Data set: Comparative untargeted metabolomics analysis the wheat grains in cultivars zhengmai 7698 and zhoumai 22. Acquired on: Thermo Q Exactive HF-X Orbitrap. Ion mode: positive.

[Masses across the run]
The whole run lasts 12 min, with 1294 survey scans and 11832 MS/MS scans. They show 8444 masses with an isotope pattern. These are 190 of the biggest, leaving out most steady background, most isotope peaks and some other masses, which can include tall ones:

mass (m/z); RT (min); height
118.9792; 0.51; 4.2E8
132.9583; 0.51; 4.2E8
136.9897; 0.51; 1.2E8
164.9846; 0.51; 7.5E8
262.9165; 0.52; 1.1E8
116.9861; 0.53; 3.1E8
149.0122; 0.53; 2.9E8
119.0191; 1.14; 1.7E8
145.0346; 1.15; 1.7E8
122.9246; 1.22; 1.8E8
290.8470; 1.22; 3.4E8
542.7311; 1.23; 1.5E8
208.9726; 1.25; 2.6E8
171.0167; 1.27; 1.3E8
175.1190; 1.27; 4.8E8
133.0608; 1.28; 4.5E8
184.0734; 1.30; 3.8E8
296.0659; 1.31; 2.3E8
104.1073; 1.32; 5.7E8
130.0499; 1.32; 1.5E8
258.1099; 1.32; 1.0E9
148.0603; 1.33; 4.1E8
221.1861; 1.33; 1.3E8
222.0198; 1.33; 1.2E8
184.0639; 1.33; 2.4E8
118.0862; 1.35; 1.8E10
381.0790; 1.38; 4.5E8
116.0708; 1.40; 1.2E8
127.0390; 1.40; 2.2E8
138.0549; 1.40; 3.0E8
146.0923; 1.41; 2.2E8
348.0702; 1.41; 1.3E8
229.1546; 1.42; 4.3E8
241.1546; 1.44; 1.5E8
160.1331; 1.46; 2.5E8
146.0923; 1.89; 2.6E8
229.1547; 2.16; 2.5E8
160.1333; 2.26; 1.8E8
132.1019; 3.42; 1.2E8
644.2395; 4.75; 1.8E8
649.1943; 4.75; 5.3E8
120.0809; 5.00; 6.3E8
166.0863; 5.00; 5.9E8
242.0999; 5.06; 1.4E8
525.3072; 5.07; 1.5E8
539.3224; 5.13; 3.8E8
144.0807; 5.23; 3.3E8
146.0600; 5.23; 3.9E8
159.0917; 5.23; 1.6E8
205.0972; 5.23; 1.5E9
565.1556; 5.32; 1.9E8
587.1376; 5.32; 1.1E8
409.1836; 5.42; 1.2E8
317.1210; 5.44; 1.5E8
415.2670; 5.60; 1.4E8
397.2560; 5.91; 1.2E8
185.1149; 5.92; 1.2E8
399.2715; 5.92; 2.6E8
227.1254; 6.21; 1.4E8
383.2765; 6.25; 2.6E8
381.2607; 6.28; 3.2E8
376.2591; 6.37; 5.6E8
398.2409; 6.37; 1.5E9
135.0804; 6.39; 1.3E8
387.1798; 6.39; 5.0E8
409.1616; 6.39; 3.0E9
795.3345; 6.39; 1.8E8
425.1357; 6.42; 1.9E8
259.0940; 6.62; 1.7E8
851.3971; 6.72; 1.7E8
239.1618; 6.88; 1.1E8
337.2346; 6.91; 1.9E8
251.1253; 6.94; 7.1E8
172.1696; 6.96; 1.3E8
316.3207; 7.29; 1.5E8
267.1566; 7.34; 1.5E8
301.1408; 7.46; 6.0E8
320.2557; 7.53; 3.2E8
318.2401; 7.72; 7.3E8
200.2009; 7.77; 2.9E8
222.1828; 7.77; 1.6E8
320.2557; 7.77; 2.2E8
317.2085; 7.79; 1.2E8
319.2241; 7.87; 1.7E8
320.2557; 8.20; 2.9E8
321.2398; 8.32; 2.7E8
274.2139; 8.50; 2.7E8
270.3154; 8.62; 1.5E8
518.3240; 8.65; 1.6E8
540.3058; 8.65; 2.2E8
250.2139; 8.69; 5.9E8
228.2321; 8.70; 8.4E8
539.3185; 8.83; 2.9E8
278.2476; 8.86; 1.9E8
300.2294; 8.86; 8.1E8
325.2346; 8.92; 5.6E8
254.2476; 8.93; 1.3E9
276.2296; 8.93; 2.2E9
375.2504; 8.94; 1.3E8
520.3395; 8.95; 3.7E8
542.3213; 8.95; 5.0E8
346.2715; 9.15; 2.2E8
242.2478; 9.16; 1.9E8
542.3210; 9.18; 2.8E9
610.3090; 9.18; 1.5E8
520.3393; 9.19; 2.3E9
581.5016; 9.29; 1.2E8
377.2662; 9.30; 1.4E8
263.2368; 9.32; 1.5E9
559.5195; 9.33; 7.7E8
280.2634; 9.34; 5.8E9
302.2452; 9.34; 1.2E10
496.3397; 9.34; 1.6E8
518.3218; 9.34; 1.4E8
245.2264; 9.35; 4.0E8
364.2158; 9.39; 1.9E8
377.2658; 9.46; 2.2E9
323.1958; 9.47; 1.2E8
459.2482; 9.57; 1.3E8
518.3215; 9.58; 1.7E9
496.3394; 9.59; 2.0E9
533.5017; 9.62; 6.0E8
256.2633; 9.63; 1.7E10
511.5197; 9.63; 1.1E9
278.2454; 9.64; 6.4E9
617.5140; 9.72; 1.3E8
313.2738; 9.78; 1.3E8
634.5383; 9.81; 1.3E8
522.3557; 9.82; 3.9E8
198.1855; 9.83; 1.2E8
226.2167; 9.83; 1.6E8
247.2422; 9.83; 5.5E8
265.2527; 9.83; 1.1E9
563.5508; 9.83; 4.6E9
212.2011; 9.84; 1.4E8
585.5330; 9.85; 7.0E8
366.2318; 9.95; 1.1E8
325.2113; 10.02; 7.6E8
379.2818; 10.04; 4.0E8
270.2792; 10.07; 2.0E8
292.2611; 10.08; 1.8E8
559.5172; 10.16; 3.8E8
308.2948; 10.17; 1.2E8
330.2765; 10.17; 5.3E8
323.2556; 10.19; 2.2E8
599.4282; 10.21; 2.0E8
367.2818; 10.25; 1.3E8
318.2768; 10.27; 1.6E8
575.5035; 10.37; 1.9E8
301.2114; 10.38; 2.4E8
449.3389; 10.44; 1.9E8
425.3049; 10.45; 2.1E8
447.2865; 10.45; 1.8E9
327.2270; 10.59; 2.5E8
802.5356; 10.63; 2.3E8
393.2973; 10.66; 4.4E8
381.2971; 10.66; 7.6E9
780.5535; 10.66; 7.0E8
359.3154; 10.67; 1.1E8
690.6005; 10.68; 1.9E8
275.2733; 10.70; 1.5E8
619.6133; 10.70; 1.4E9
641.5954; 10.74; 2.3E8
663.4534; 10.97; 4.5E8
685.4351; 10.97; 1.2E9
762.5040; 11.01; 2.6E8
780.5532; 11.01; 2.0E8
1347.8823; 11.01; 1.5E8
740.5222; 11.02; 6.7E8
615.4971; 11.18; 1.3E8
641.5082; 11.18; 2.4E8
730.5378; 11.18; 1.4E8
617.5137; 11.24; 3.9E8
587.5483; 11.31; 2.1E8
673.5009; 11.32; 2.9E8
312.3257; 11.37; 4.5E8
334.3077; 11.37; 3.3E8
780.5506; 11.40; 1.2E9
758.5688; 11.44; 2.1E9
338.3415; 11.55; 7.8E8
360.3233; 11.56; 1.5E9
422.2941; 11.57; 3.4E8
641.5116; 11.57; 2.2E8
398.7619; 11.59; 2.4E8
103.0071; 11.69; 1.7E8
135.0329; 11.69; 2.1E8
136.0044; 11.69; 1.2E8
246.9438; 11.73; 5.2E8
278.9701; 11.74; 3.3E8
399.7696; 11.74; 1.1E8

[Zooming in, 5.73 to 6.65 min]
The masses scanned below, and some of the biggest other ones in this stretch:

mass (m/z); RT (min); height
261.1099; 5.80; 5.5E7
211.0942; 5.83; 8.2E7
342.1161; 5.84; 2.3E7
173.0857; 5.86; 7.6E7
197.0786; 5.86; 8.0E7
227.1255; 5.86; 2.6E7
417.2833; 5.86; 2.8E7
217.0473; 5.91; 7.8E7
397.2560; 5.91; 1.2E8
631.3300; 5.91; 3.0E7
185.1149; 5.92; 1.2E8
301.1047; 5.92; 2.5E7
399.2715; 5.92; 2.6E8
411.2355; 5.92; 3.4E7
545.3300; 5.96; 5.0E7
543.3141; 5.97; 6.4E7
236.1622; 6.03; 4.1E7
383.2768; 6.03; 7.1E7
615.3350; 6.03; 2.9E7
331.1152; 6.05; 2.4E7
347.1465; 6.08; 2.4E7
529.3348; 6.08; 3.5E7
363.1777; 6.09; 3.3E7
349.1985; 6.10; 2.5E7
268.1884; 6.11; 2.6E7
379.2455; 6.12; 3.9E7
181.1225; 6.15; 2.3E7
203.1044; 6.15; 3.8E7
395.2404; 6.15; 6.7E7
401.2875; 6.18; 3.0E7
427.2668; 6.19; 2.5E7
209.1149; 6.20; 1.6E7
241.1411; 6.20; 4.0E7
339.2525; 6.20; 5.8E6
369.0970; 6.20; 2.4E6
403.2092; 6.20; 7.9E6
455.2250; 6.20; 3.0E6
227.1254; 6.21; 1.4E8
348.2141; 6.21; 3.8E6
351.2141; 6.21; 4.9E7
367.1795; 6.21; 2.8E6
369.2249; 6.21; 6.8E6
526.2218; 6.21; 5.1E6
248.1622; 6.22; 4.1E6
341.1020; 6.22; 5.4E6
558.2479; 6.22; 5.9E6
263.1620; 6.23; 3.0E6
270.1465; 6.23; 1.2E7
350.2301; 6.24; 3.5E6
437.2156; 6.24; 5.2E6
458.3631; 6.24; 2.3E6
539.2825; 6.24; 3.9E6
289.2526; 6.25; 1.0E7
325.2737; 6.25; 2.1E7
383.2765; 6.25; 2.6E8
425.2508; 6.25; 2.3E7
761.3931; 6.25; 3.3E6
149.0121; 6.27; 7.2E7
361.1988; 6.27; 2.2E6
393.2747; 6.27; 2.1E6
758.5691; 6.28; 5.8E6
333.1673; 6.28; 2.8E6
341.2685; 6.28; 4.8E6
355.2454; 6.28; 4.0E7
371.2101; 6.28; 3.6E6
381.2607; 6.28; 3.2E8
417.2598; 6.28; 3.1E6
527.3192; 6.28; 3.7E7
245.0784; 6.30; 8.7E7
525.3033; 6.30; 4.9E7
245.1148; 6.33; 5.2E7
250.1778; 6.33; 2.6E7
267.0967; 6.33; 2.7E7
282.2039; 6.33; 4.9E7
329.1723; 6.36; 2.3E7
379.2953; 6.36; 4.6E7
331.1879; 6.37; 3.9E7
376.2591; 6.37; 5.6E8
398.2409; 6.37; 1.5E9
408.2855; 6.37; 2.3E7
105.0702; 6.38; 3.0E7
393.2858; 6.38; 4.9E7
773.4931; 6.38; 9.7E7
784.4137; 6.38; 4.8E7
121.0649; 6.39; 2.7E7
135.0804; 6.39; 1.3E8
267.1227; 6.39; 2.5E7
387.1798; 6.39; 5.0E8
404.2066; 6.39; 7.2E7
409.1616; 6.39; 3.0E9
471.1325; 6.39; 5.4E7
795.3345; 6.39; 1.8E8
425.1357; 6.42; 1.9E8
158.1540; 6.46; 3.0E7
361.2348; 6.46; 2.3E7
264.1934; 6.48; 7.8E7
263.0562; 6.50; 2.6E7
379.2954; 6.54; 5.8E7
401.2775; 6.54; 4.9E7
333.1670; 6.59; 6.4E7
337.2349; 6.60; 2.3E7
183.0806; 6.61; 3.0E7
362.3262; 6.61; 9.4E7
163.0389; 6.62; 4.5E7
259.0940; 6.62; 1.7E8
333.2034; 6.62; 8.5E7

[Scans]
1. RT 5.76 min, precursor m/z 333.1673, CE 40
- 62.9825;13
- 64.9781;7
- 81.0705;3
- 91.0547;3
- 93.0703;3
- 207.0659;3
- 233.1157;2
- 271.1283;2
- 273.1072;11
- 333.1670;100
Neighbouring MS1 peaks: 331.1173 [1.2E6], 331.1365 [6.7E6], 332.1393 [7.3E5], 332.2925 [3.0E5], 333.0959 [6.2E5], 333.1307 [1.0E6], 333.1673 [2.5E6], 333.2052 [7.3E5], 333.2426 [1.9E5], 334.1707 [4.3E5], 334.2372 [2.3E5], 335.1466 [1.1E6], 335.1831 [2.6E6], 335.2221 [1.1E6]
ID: By mass alone: 93.0703 C7H9+, 91.0547 C7H7+, 81.0705 C6H9+. Commonly read as 91.0547 (benzyl or tropylium), though other structures fit. Formula: undetermined. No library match. The spectrum may be mixed.

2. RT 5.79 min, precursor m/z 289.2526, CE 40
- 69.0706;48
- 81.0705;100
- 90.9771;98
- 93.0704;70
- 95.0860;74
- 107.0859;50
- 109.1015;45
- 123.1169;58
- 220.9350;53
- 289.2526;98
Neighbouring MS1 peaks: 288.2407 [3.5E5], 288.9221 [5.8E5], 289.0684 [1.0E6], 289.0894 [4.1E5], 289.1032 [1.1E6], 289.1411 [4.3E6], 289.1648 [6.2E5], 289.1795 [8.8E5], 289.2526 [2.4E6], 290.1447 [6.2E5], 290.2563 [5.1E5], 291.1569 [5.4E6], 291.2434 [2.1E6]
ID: Ion formula C20H33O+; adduct and structure open. Class: Prenol lipids.
Annotated peaks:
- 69.0706 = C5H9+
- 81.0705 = C6H9+
- 93.0704 = C7H9+
- 95.0860 = C7H11+
- 107.0859 = C8H11+
- 109.1015 = C8H13+
- 123.1169 = C9H15+
- 289.2526 = C20H33O+ (precursor)

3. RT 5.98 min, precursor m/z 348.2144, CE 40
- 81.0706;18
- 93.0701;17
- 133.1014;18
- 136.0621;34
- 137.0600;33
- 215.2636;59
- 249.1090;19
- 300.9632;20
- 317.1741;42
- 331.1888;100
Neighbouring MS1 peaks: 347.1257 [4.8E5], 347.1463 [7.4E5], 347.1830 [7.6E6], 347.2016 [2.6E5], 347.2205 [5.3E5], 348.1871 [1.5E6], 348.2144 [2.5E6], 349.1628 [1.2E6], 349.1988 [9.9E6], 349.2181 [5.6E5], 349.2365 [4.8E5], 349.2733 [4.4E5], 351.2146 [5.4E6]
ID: Neutral losses: NH3 to 331.1888, CH5N to 317.1741. By mass alone: 136.0621 C5H6N5+, 133.1014 C10H13+, 93.0701 C7H9+, 81.0706 C6H9+. Commonly read as 136.0621 (protonated adenine), though other structures fit. Formula: undetermined. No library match.

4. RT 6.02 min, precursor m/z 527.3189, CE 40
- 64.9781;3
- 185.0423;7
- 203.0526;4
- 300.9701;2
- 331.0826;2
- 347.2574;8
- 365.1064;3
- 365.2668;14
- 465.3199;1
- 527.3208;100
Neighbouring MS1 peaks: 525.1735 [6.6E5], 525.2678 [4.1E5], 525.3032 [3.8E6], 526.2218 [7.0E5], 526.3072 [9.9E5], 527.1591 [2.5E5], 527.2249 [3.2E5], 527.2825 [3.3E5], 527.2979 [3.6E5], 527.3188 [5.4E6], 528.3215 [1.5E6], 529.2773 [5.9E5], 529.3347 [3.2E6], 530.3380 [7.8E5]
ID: Likely formula C26H48O9 ([M+Na]+, ion C26H48NaO9+).
Annotated peaks:
- 185.0423 = C6H10NaO5+
- 203.0526 = C6H12NaO6+
- 347.2574 = C20H36NaO3+
- 365.2668 = C20H38NaO4+
- 465.3199 = C25H46NaO6+ (CH2O3 lost)
- 527.3208 = C26H48NaO9+ (precursor)

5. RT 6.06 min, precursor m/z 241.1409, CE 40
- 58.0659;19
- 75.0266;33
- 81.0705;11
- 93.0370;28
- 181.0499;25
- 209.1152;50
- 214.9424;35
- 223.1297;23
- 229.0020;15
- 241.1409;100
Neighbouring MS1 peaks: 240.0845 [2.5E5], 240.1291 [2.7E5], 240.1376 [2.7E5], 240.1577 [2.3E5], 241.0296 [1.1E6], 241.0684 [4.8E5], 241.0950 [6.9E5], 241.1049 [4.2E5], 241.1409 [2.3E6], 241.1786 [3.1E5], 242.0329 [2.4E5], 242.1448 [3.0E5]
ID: Best ion formula, uncertain: C11H22NaO4+. A better scan would help confirm this. The spectrum may be mixed.

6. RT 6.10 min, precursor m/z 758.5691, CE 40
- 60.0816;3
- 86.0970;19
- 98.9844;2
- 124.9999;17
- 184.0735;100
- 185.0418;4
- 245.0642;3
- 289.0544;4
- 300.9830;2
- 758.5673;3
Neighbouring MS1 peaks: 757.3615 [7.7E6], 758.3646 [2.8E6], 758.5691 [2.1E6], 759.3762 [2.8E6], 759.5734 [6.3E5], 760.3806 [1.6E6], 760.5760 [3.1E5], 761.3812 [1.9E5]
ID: [M+H]+ of PC 34:2, C42H80NO8P.
Annotated peaks:
- 86.0970 = C5H12N+
- 124.9999 = C2H6O4P+
- 184.0735 = C5H15NO4P+
- 758.5673 = C42H81NO8P+ (precursor)

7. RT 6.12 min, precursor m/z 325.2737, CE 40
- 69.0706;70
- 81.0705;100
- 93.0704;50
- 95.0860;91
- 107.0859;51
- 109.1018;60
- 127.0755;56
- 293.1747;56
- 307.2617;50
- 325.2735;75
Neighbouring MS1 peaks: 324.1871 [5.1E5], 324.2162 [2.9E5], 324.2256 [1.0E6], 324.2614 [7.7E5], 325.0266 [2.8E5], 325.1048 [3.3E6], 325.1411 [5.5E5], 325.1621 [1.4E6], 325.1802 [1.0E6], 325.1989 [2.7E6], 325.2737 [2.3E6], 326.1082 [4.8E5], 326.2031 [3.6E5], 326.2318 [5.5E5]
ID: By mass alone: 127.0755 C7H11O2+, 109.1018 C8H13+, 107.0859 C8H11+, 95.0860 C7H11+, 93.0704 C7H9+, 81.0705 C6H9+, 69.0706 C5H9+. Formula: undetermined. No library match. The spectrum may be mixed.

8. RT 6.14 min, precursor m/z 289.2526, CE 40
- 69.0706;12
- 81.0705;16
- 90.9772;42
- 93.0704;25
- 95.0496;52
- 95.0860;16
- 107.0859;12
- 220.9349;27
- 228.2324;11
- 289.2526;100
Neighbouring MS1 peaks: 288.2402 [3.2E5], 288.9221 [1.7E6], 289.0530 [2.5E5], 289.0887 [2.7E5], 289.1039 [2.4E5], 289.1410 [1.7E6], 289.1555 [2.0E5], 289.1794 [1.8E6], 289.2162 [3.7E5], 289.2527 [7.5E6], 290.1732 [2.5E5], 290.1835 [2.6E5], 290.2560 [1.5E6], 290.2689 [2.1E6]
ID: Ion formula C20H33O+; adduct and structure open.
Annotated peaks:
- 69.0706 = C5H9+
- 81.0705 = C6H9+
- 93.0704 = C7H9+
- 95.0496 = C6H7O+
- 95.0860 = C7H11+
- 107.0859 = C8H11+
- 289.2526 = C20H33O+ (precursor)

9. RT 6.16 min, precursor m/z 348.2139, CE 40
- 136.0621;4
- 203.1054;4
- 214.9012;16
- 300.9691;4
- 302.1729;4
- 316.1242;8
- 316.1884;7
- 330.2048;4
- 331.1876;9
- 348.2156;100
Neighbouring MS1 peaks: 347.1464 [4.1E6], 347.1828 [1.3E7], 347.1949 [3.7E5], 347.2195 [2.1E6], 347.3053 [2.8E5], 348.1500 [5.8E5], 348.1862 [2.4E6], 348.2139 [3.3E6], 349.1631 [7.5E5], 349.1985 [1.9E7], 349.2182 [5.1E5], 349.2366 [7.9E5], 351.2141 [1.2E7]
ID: Ion formula C18H31NNaO4+; adduct and structure open. Class: Carboxylic acids and derivatives. This ion alone may not settle the call.
Annotated peaks:
- 203.1054 = C11H16NaO2+
- 302.1729 = C16H25NNaO3+ (C2H6O lost)
- 316.1884 = C17H27NNaO3+ (CH4O lost)
- 330.2048 = C18H29NNaO3+ (H2O lost)
- 331.1876 = C18H28NaO4+ (NH3 lost)
- 348.2156 = C18H31NNaO4+ (precursor)

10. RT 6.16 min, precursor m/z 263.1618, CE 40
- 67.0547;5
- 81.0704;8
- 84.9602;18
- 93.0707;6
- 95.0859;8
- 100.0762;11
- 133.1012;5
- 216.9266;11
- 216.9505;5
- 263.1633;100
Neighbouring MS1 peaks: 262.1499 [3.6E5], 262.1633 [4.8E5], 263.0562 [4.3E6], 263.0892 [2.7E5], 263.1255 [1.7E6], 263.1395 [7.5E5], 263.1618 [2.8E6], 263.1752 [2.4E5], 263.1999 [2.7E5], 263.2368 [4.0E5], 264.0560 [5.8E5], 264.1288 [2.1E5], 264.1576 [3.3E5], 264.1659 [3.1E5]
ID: Ion formula C14H24NaO3+; adduct and structure open. This ion alone may not settle the call. The spectrum may be mixed.

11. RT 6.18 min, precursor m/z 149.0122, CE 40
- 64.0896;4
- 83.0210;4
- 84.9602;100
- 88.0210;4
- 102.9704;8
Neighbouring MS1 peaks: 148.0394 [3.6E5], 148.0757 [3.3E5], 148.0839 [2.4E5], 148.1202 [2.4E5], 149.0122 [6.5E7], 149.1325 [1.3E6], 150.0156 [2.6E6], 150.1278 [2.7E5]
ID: Reads as inorganic or metal-containing ion.

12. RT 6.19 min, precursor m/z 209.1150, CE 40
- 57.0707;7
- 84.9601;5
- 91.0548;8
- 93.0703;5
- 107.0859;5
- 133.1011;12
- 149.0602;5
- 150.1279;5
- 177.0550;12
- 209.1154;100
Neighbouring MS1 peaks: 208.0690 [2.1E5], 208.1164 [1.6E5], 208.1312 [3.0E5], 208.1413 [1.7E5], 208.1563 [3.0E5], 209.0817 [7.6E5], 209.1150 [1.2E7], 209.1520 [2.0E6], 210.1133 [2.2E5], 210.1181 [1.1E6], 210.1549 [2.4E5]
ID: Likely formula C10H18O3 ([M+Na]+, ion C10H18NaO3+).
Annotated peaks:
- 57.0707 = C4H9+
- 91.0548 = C7H7+
- 93.0703 = C7H9+
- 107.0859 = C8H11+
- 133.1011 = C10H13+
- 209.1154 = C10H18NaO3+ (precursor)

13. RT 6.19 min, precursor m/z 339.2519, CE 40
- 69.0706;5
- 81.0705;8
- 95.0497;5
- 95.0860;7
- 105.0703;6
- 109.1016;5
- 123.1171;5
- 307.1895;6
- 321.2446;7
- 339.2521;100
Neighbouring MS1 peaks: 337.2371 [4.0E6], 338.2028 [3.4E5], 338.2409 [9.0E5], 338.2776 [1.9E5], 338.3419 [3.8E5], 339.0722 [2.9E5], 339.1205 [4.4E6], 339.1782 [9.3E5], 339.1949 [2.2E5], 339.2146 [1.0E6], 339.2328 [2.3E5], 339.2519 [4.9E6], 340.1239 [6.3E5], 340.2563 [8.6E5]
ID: Best ion formula, uncertain: C20H35O4+. The spectrum may be mixed.
Annotated peaks:
- 69.0706 = C5H9+
- 81.0705 = C6H9+
- 95.0497 = C6H7O+
- 95.0860 = C7H11+
- 105.0703 = C8H9+
- 109.1016 = C8H13+
- 123.1171 = C9H15+
- 321.2446 = C20H33O3+ (H2O lost)
- 339.2521 = C20H35O4+ (precursor)

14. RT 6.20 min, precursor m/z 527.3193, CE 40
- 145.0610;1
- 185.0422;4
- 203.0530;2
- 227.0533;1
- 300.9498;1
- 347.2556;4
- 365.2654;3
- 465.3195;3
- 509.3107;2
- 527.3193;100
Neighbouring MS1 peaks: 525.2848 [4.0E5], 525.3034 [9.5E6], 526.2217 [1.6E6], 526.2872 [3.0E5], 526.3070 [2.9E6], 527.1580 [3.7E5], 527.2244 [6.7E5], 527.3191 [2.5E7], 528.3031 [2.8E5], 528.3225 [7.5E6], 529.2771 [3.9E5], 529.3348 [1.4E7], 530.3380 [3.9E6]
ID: Likely formula C26H48O9 ([M+Na]+, ion C26H48NaO9+).
Annotated peaks:
- 185.0422 = C6H10NaO5+
- 203.0530 = C6H12NaO6+
- 227.0533 = C8H12NaO6+
- 347.2556 = C20H36NaO3+
- 465.3195 = C25H46NaO6+ (CH2O3 lost)
- 509.3107 = C26H46NaO8+ (H2O lost)
- 527.3193 = C26H48NaO9+ (precursor)

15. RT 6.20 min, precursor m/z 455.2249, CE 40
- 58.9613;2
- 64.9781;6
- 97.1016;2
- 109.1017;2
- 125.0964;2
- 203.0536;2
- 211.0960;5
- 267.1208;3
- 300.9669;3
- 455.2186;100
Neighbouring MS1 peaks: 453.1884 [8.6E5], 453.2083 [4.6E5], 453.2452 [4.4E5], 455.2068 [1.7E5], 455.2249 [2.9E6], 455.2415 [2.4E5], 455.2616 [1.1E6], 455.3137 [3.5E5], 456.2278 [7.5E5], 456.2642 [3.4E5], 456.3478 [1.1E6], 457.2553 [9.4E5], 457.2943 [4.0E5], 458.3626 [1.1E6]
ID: By mass alone: 125.0964 C8H13O+, 109.1017 C8H13+, 97.1016 C7H13+. Formula: undetermined. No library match.

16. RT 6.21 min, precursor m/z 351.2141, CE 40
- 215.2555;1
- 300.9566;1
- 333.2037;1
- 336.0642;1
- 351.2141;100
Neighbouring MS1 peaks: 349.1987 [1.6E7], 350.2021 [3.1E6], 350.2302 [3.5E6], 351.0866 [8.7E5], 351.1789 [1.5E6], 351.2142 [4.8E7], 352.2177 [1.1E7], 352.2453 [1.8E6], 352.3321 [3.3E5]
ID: Best ion formula, uncertain: C18H32NaO5+. This ion alone may not settle the call.

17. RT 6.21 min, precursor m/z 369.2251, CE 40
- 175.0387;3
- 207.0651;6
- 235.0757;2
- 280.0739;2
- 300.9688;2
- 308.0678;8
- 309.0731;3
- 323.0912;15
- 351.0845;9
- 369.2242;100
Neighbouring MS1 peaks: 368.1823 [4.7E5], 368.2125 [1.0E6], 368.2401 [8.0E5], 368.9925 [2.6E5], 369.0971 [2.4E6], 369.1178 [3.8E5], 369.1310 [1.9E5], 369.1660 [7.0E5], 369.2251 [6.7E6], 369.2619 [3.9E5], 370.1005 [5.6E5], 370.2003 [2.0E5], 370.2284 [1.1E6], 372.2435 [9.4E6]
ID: Formula: undetermined. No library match.

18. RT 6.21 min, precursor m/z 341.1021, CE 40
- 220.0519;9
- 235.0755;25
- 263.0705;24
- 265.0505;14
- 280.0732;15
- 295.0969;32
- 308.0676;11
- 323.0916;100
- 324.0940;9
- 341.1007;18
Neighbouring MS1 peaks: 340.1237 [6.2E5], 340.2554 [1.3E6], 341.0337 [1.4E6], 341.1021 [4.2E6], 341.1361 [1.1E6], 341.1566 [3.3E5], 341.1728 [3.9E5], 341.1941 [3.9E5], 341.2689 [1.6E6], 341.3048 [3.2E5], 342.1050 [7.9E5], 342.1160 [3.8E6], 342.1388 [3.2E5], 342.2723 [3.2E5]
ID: Likely formula C19H16O6 ([M+H]+, ion C19H17O6+). The spectrum may be mixed.
Chance of each structure for C19H16O6 [M+H]+:
- COc1cc(-c2c(O)c(C=O)cc3ccc(O)c(OC)c23)ccc1O, p=0.07
- COc1cc(-c2cc3cc(C=CC(=O)O)cc(OC)c3o2)ccc1O, p=0.05
- COc1ccc(-c2cc3cc(C=CC(=O)O)cc(OC)c3o2)cc1O, p=0.03
- none of these, p=0.85
Annotated peaks:
- 235.0755 = C16H11O2+
- 263.0705 = C17H11O3+ (C2H6O3 lost)
- 265.0505 = C16H9O4+ (C3H8O2 lost)
- 280.0732 = C17H12O4+•
- 295.0969 = C18H15O4+ (CH2O2 lost)
- 308.0676 = C18H12O5+•
- 323.0916 = C19H15O5+ (H2O lost)
- 341.1007 = C19H17O6+ (precursor)

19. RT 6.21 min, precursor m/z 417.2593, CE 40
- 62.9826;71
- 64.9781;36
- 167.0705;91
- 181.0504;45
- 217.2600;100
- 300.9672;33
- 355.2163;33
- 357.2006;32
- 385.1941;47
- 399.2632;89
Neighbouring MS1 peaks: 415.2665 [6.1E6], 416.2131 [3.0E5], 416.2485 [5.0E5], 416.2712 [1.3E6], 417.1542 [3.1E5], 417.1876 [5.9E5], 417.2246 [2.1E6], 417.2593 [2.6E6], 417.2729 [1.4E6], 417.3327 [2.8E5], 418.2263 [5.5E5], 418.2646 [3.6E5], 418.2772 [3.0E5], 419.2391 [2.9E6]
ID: Formula: undetermined. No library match. The spectrum may be mixed.

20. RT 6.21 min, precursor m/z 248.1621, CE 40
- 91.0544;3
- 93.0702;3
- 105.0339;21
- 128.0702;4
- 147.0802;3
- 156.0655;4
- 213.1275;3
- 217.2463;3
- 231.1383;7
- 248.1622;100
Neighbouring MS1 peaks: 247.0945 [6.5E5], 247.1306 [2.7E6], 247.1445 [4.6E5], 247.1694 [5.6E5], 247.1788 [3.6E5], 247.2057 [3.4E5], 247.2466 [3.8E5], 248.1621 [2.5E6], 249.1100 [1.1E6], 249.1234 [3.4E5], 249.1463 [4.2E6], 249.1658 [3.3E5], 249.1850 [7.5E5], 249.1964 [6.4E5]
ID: Best ion formula, uncertain: C13H23NNaO2+. This ion alone may not settle the call.
Annotated peaks:
- 91.0544 = C7H7+
- 93.0702 = C7H9+
- 105.0339 = C7H5O+
- 128.0702 = C6H10NO2+
- 147.0802 = C10H11O+
- 248.1622 = C13H23NNaO2+ (precursor)

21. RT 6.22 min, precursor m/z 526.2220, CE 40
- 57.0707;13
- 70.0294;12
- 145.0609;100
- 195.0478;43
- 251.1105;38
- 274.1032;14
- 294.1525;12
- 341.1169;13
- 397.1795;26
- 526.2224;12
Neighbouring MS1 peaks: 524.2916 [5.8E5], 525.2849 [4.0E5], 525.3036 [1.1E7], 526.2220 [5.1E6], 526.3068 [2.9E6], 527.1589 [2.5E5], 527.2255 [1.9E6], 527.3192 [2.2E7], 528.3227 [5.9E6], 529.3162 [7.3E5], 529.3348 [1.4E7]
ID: Neutral losses: C5H7NO3 to 397.1795. By mass alone: 145.0609 C5H9N2O3+, 70.0294 C3H4NO+, 57.0707 C4H9+. Candidate ion formulas, none certain: C24H36N3O8S+ 0.30. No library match.

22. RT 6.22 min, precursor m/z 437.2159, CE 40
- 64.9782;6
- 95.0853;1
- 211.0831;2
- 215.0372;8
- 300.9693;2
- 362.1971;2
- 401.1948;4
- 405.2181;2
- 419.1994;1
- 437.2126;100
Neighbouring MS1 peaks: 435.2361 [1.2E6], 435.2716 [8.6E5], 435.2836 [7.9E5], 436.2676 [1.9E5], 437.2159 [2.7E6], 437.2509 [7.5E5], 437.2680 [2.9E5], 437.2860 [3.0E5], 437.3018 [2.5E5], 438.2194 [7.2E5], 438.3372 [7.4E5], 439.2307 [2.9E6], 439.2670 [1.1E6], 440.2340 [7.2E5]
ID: Neutral losses: 2 H2O to 401.1948. By mass alone: 95.0853 C7H11+. Formula: undetermined. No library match.

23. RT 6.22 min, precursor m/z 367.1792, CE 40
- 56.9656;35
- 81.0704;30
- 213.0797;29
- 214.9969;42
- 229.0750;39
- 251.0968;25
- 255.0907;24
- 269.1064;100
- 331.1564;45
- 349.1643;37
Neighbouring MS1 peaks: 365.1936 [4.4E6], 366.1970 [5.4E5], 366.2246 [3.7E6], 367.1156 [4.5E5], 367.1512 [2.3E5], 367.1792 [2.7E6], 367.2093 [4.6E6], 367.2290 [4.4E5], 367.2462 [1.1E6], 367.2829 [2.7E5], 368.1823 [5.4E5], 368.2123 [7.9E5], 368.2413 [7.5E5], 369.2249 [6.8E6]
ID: By mass alone: 81.0704 C6H9+. Formula: undetermined. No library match. The spectrum may be mixed.

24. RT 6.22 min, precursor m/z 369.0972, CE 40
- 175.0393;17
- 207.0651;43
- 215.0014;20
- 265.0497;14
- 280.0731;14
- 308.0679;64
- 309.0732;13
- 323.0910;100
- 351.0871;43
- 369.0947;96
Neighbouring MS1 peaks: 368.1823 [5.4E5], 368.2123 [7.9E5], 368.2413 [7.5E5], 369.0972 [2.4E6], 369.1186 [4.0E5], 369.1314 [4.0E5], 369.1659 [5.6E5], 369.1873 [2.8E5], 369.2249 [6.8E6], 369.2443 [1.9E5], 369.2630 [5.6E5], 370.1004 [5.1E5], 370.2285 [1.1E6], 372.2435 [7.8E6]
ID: Likely formula C20H16O7 ([M+H]+, ion C20H17O7+).
Annotated peaks:
- 175.0393 = C10H7O3+
- 207.0651 = C11H11O4+
- 265.0497 = C16H9O4+
- 280.0731 = C17H12O4+•
- 308.0679 = C18H12O5+•
- 323.0910 = C19H15O5+ (CH2O2 lost)
- 351.0871 = C20H15O6+ (H2O lost)
- 369.0947 = C20H17O7+ (precursor)

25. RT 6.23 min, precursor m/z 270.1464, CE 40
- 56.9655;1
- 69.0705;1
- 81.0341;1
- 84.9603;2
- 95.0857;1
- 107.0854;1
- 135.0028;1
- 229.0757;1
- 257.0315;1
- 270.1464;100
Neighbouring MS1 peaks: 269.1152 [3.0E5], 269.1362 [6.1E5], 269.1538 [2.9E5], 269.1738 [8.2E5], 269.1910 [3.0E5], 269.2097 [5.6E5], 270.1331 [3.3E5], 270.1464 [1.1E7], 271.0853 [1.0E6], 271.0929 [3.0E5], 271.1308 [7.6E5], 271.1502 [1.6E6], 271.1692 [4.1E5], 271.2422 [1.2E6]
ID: By mass alone: 107.0854 C8H11+, 95.0857 C7H11+, 81.0341 C5H5O+, 69.0705 C5H9+. Formula: undetermined. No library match.

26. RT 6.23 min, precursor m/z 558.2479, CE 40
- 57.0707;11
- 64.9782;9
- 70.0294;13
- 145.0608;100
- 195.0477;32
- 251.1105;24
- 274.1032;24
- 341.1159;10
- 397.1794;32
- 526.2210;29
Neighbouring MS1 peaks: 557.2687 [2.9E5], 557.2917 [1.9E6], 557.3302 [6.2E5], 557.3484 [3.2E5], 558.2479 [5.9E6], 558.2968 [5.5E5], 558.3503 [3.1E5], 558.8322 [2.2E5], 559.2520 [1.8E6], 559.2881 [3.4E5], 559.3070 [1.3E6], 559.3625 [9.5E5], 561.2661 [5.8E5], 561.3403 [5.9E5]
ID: By mass alone: 145.0608 C5H9N2O3+, 70.0294 C3H4NO+, 57.0707 C4H9+. Formula: undetermined. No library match.

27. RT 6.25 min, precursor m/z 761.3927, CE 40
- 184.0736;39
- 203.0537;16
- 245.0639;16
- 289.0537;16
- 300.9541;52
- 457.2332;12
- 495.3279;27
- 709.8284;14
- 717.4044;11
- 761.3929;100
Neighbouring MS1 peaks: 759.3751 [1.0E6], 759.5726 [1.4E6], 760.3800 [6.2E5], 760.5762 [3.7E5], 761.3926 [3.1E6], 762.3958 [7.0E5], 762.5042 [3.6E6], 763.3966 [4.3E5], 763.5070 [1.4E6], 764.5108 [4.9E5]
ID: Neutral losses: CO2 to 717.4044. Formula: undetermined. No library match.

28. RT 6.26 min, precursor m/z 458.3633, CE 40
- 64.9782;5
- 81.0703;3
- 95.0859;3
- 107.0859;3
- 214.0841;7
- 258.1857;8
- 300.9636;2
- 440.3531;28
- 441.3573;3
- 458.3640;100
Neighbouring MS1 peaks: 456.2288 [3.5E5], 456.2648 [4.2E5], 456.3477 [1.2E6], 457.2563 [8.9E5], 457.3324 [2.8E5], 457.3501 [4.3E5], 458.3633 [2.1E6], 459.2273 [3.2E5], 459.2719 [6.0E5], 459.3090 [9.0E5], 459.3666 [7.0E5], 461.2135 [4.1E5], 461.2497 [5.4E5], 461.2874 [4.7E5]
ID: Ion formula C29H48NO3+; adduct and structure open.
Annotated peaks:
- 81.0703 = C6H9+
- 95.0859 = C7H11+
- 107.0859 = C8H11+
- 258.1857 = C17H24NO+
- 440.3531 = C29H46NO2+ (H2O lost)
- 458.3640 = C29H48NO3+ (precursor)

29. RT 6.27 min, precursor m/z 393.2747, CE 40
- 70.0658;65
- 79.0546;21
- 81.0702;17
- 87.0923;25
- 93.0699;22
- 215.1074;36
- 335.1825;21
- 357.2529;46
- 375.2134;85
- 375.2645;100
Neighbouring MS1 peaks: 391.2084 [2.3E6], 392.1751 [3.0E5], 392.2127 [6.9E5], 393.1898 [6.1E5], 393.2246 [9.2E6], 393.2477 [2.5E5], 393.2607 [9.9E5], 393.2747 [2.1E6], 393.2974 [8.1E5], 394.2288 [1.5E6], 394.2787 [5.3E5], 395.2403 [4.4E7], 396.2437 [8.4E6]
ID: Likely formula C22H36N2O4 ([M+H]+, ion C22H37N2O4+). The spectrum may be mixed.
Annotated peaks:
- 70.0658 = C4H8N+
- 79.0546 = C6H7+
- 81.0702 = C6H9+
- 87.0923 = C4H11N2+
- 93.0699 = C7H9+
- 215.1074 = C14H15O2+
- 375.2645 = C22H35N2O3+ (H2O lost)

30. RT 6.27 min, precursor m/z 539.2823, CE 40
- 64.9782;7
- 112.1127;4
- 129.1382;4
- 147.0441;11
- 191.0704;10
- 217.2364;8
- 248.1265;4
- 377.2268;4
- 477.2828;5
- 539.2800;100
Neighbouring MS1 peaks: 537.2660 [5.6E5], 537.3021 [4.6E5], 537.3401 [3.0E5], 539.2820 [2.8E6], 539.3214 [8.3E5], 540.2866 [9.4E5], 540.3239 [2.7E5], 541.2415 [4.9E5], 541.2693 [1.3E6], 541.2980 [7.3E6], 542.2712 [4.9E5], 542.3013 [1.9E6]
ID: By mass alone: 112.1127 C7H14N+. Formula: undetermined. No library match.

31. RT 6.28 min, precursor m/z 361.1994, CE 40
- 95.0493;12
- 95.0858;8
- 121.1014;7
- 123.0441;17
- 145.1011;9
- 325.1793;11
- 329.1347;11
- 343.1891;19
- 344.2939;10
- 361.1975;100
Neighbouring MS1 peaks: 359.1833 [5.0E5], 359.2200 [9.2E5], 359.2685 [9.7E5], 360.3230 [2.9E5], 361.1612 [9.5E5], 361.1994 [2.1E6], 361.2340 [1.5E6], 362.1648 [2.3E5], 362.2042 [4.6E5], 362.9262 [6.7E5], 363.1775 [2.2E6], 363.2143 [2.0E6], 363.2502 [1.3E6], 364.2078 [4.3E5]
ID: Neutral losses: H2O to 343.1891, 2 H2O to 325.1793. By mass alone: 145.1011 C11H13+, 121.1014 C9H13+, 95.0858 C7H11+, 95.0493 C6H7O+. Formula: undetermined. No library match. The spectrum may be mixed.

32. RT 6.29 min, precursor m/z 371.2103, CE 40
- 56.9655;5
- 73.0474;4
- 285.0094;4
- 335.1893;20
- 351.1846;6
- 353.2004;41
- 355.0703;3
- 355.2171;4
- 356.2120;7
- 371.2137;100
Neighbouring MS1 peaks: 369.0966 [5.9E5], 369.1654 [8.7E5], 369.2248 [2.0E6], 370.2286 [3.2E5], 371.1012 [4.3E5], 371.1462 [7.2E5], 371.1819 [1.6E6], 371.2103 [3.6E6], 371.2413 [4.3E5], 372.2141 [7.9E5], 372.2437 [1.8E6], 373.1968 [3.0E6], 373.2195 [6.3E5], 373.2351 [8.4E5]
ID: Probably not a sample metabolite as such: calcium adduct ion, CaC18H35O5+.

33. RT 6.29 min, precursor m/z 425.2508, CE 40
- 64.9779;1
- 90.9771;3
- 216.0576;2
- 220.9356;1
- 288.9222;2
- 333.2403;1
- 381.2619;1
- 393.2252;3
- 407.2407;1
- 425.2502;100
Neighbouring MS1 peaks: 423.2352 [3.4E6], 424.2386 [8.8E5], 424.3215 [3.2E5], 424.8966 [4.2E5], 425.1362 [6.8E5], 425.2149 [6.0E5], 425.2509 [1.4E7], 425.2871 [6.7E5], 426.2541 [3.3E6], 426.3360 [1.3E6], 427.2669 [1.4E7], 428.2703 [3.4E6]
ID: Likely formula C21H38O7 ([M+Na]+, ion C21H38NaO7+).

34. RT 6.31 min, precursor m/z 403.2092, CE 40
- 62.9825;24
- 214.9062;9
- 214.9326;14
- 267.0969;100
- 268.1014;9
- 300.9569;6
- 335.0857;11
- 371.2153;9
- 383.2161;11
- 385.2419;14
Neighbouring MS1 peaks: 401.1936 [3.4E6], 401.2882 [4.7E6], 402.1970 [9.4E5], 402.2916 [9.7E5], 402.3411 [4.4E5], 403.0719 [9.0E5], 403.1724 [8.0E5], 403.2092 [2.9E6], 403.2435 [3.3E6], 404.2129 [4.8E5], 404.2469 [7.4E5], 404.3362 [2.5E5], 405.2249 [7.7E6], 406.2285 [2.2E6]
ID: Best ion formula, uncertain: C21H32NaO6+. A better scan would help confirm this. The spectrum may be mixed.

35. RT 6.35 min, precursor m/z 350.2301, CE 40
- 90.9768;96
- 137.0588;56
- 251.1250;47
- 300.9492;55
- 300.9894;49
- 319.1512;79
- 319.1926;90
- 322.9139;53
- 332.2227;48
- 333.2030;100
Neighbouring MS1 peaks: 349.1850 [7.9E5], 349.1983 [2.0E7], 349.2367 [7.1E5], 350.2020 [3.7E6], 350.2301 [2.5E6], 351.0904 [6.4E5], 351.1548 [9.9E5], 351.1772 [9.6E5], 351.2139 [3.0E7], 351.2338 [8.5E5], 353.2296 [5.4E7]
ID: Best ion formula, uncertain: C18H33NNaO4+. This ion alone may not settle the call. The spectrum may be mixed.

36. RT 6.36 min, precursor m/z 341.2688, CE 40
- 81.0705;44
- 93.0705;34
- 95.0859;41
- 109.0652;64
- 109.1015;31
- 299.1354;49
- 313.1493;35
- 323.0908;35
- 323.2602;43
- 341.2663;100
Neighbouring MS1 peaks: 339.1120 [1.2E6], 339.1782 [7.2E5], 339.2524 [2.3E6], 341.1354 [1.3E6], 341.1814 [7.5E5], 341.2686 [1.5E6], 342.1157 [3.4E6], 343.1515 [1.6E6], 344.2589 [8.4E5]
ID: Neutral losses: H2O to 323.2602. By mass alone: 109.1015 C8H13+, 109.0652 C7H9O+, 95.0859 C7H11+, 93.0705 C7H9+, 81.0705 C6H9+. Formula: undetermined. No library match. The spectrum may be mixed.

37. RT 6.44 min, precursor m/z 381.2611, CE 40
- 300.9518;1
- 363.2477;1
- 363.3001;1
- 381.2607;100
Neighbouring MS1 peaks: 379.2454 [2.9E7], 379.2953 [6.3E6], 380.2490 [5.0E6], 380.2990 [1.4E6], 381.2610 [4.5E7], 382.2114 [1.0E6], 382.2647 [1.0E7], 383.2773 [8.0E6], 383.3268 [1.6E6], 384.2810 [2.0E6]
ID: Best ion formula, uncertain: C20H38NaO5+. A better scan would help confirm this.

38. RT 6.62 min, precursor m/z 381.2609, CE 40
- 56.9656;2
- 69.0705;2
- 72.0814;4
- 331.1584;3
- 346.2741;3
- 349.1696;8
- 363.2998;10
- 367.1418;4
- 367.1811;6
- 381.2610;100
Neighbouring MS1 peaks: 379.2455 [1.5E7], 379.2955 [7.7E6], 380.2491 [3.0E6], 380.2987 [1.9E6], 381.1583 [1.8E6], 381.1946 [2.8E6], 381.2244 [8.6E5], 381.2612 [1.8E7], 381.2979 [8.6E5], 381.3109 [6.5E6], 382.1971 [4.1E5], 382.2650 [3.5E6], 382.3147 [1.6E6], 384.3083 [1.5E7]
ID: By mass alone: 72.0814 C4H10N+, 69.0705 C5H9+. Formula: undetermined. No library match.

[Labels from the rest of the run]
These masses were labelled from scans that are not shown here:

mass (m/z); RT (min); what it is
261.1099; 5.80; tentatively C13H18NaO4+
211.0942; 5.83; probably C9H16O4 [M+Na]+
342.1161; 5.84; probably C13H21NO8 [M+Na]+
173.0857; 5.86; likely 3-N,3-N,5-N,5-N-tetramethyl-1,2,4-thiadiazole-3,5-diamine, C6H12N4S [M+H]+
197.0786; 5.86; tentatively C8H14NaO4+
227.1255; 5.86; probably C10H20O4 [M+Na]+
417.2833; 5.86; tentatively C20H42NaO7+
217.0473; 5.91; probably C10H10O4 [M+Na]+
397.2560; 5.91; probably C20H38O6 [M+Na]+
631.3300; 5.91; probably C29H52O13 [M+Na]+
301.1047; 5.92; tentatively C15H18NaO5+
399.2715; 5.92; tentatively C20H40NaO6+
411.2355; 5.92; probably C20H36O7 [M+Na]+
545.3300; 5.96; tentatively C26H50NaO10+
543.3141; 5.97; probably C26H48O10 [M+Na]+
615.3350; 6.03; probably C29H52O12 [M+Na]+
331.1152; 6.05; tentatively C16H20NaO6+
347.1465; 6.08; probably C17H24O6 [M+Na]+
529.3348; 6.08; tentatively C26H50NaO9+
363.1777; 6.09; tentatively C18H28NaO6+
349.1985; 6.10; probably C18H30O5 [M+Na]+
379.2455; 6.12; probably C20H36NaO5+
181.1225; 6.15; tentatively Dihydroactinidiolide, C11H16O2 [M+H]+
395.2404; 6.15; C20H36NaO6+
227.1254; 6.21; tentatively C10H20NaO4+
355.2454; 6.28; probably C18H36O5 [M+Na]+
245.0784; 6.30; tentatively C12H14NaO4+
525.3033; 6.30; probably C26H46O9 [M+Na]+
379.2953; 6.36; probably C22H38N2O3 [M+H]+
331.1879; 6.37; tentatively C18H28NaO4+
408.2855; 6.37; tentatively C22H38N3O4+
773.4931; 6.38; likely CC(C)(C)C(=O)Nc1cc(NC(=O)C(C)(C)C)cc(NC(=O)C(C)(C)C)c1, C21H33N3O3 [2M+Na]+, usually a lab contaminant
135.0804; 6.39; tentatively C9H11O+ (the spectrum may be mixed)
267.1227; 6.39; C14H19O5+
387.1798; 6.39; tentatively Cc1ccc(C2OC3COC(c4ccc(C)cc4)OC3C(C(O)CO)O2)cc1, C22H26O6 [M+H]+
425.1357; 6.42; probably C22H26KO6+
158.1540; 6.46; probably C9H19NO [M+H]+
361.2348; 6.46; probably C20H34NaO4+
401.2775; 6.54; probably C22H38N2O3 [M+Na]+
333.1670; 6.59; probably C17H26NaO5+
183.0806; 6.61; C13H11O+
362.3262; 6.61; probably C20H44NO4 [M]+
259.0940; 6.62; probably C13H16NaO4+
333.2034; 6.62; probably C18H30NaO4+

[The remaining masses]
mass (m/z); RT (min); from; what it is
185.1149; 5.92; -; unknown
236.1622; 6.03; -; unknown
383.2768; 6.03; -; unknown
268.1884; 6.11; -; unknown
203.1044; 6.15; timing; probably [M+Na]+ of the molecule that gives 181.1225 (tentatively Dihydroactinidiolide)
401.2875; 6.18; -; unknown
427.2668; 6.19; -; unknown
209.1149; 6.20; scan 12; probably C10H18O3 [M+Na]+
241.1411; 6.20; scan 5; tentatively C11H22NaO4+ (the spectrum may be mixed)
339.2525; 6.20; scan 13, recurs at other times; tentatively C20H35O4+ (the spectrum may be mixed) (perhaps background, or a peak's tail)
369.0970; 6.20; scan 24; probably C20H16O7 [M+H]+
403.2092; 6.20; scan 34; tentatively C21H32NaO6+ (the spectrum may be mixed)
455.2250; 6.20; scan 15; unknown
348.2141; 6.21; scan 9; probably C18H31NNaO4+
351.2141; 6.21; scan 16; tentatively C18H32NaO5+
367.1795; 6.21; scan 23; unknown
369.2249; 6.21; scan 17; unknown
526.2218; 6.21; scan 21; unknown
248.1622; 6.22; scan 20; tentatively C13H23NNaO2+
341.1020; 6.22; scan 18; probably C19H16O6 [M+H]+ (the spectrum may be mixed)
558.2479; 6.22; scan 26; unknown
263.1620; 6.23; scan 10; probably C14H24NaO3+ (the spectrum may be mixed)
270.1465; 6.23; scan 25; unknown
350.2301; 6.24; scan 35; tentatively C18H33NNaO4+ (the spectrum may be mixed)
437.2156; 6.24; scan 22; unknown
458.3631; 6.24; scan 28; C29H48NO3+
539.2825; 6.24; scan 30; unknown
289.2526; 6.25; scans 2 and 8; C20H33O+
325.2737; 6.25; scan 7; unknown
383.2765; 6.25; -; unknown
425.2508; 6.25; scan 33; probably C21H38O7 [M+Na]+
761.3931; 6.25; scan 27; unknown
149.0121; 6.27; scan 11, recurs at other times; probably an inorganic or metal-containing ion (perhaps background, or a peak's tail)
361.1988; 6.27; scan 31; unknown
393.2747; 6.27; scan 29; probably C22H36N2O4 [M+H]+ (the spectrum may be mixed)
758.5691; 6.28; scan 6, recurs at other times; PC 34:2, C42H80NO8P [M+H]+ (perhaps background, or a peak's tail)
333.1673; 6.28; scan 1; unknown
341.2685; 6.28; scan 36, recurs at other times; unknown (perhaps background, or a peak's tail)
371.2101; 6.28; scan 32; probably a calcium adduct ion
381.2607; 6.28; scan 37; tentatively C20H38NaO5+
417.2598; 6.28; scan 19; unknown
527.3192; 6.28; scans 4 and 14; probably C26H48O9 [M+Na]+
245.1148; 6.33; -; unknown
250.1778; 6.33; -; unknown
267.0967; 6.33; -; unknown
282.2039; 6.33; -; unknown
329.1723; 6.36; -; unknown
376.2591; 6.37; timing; probably [M+H]+ of the molecule that gives 773.4931 (C21H33N3O3), usually a lab contaminant
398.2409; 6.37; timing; probably [M+Na]+ of the molecule that gives 773.4931 (C21H33N3O3), usually a lab contaminant
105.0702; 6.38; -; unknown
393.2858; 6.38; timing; probably [M+NH4]+ of the molecule that gives 773.4931 (C21H33N3O3), usually a lab contaminant
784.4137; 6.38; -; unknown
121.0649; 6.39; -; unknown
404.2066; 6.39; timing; probably [M+NH4]+ of the molecule that gives 387.1798 (C22H26O6)
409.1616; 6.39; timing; probably [M+Na]+ of the molecule that gives 387.1798 (C22H26O6)
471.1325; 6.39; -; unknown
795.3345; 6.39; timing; probably [2M+Na]+ of the molecule that gives 387.1798 (C22H26O6)
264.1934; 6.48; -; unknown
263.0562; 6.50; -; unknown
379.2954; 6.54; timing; probably [M+H]+ of the molecule that gives 401.2775 (C22H38N2O3)
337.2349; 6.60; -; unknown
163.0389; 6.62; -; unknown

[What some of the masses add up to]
- At 6.15 min, 2 masses probably come from one molecule, tentatively Dihydroactinidiolide (C11H16O2): 181.1225 [M+H]+ and 203.1044 [M+Na]+.
- At 6.38 min, 4 masses probably come from one molecule, likely CC(C)(C)C(=O)Nc1cc(NC(=O)C(C)(C)C)cc(NC(=O)C(C)(C)C)c1 (C21H33N3O3), usually a lab contaminant: 773.4931 [2M+Na]+, 376.2591 [M+H]+, 398.2409 [M+Na]+ and 393.2858 [M+NH4]+.
- At 6.39 min, 4 masses probably come from one molecule, tentatively Cc1ccc(C2OC3COC(c4ccc(C)cc4)OC3C(C(O)CO)O2)cc1 (C22H26O6): 387.1798 [M+H]+, 409.1616 [M+Na]+, 404.2066 [M+NH4]+ and 795.3345 [2M+Na]+.
- At 6.54 min, 2 masses probably come from one molecule, C22H38N2O3: 401.2775 [M+Na]+ and 379.2954 [M+H]+.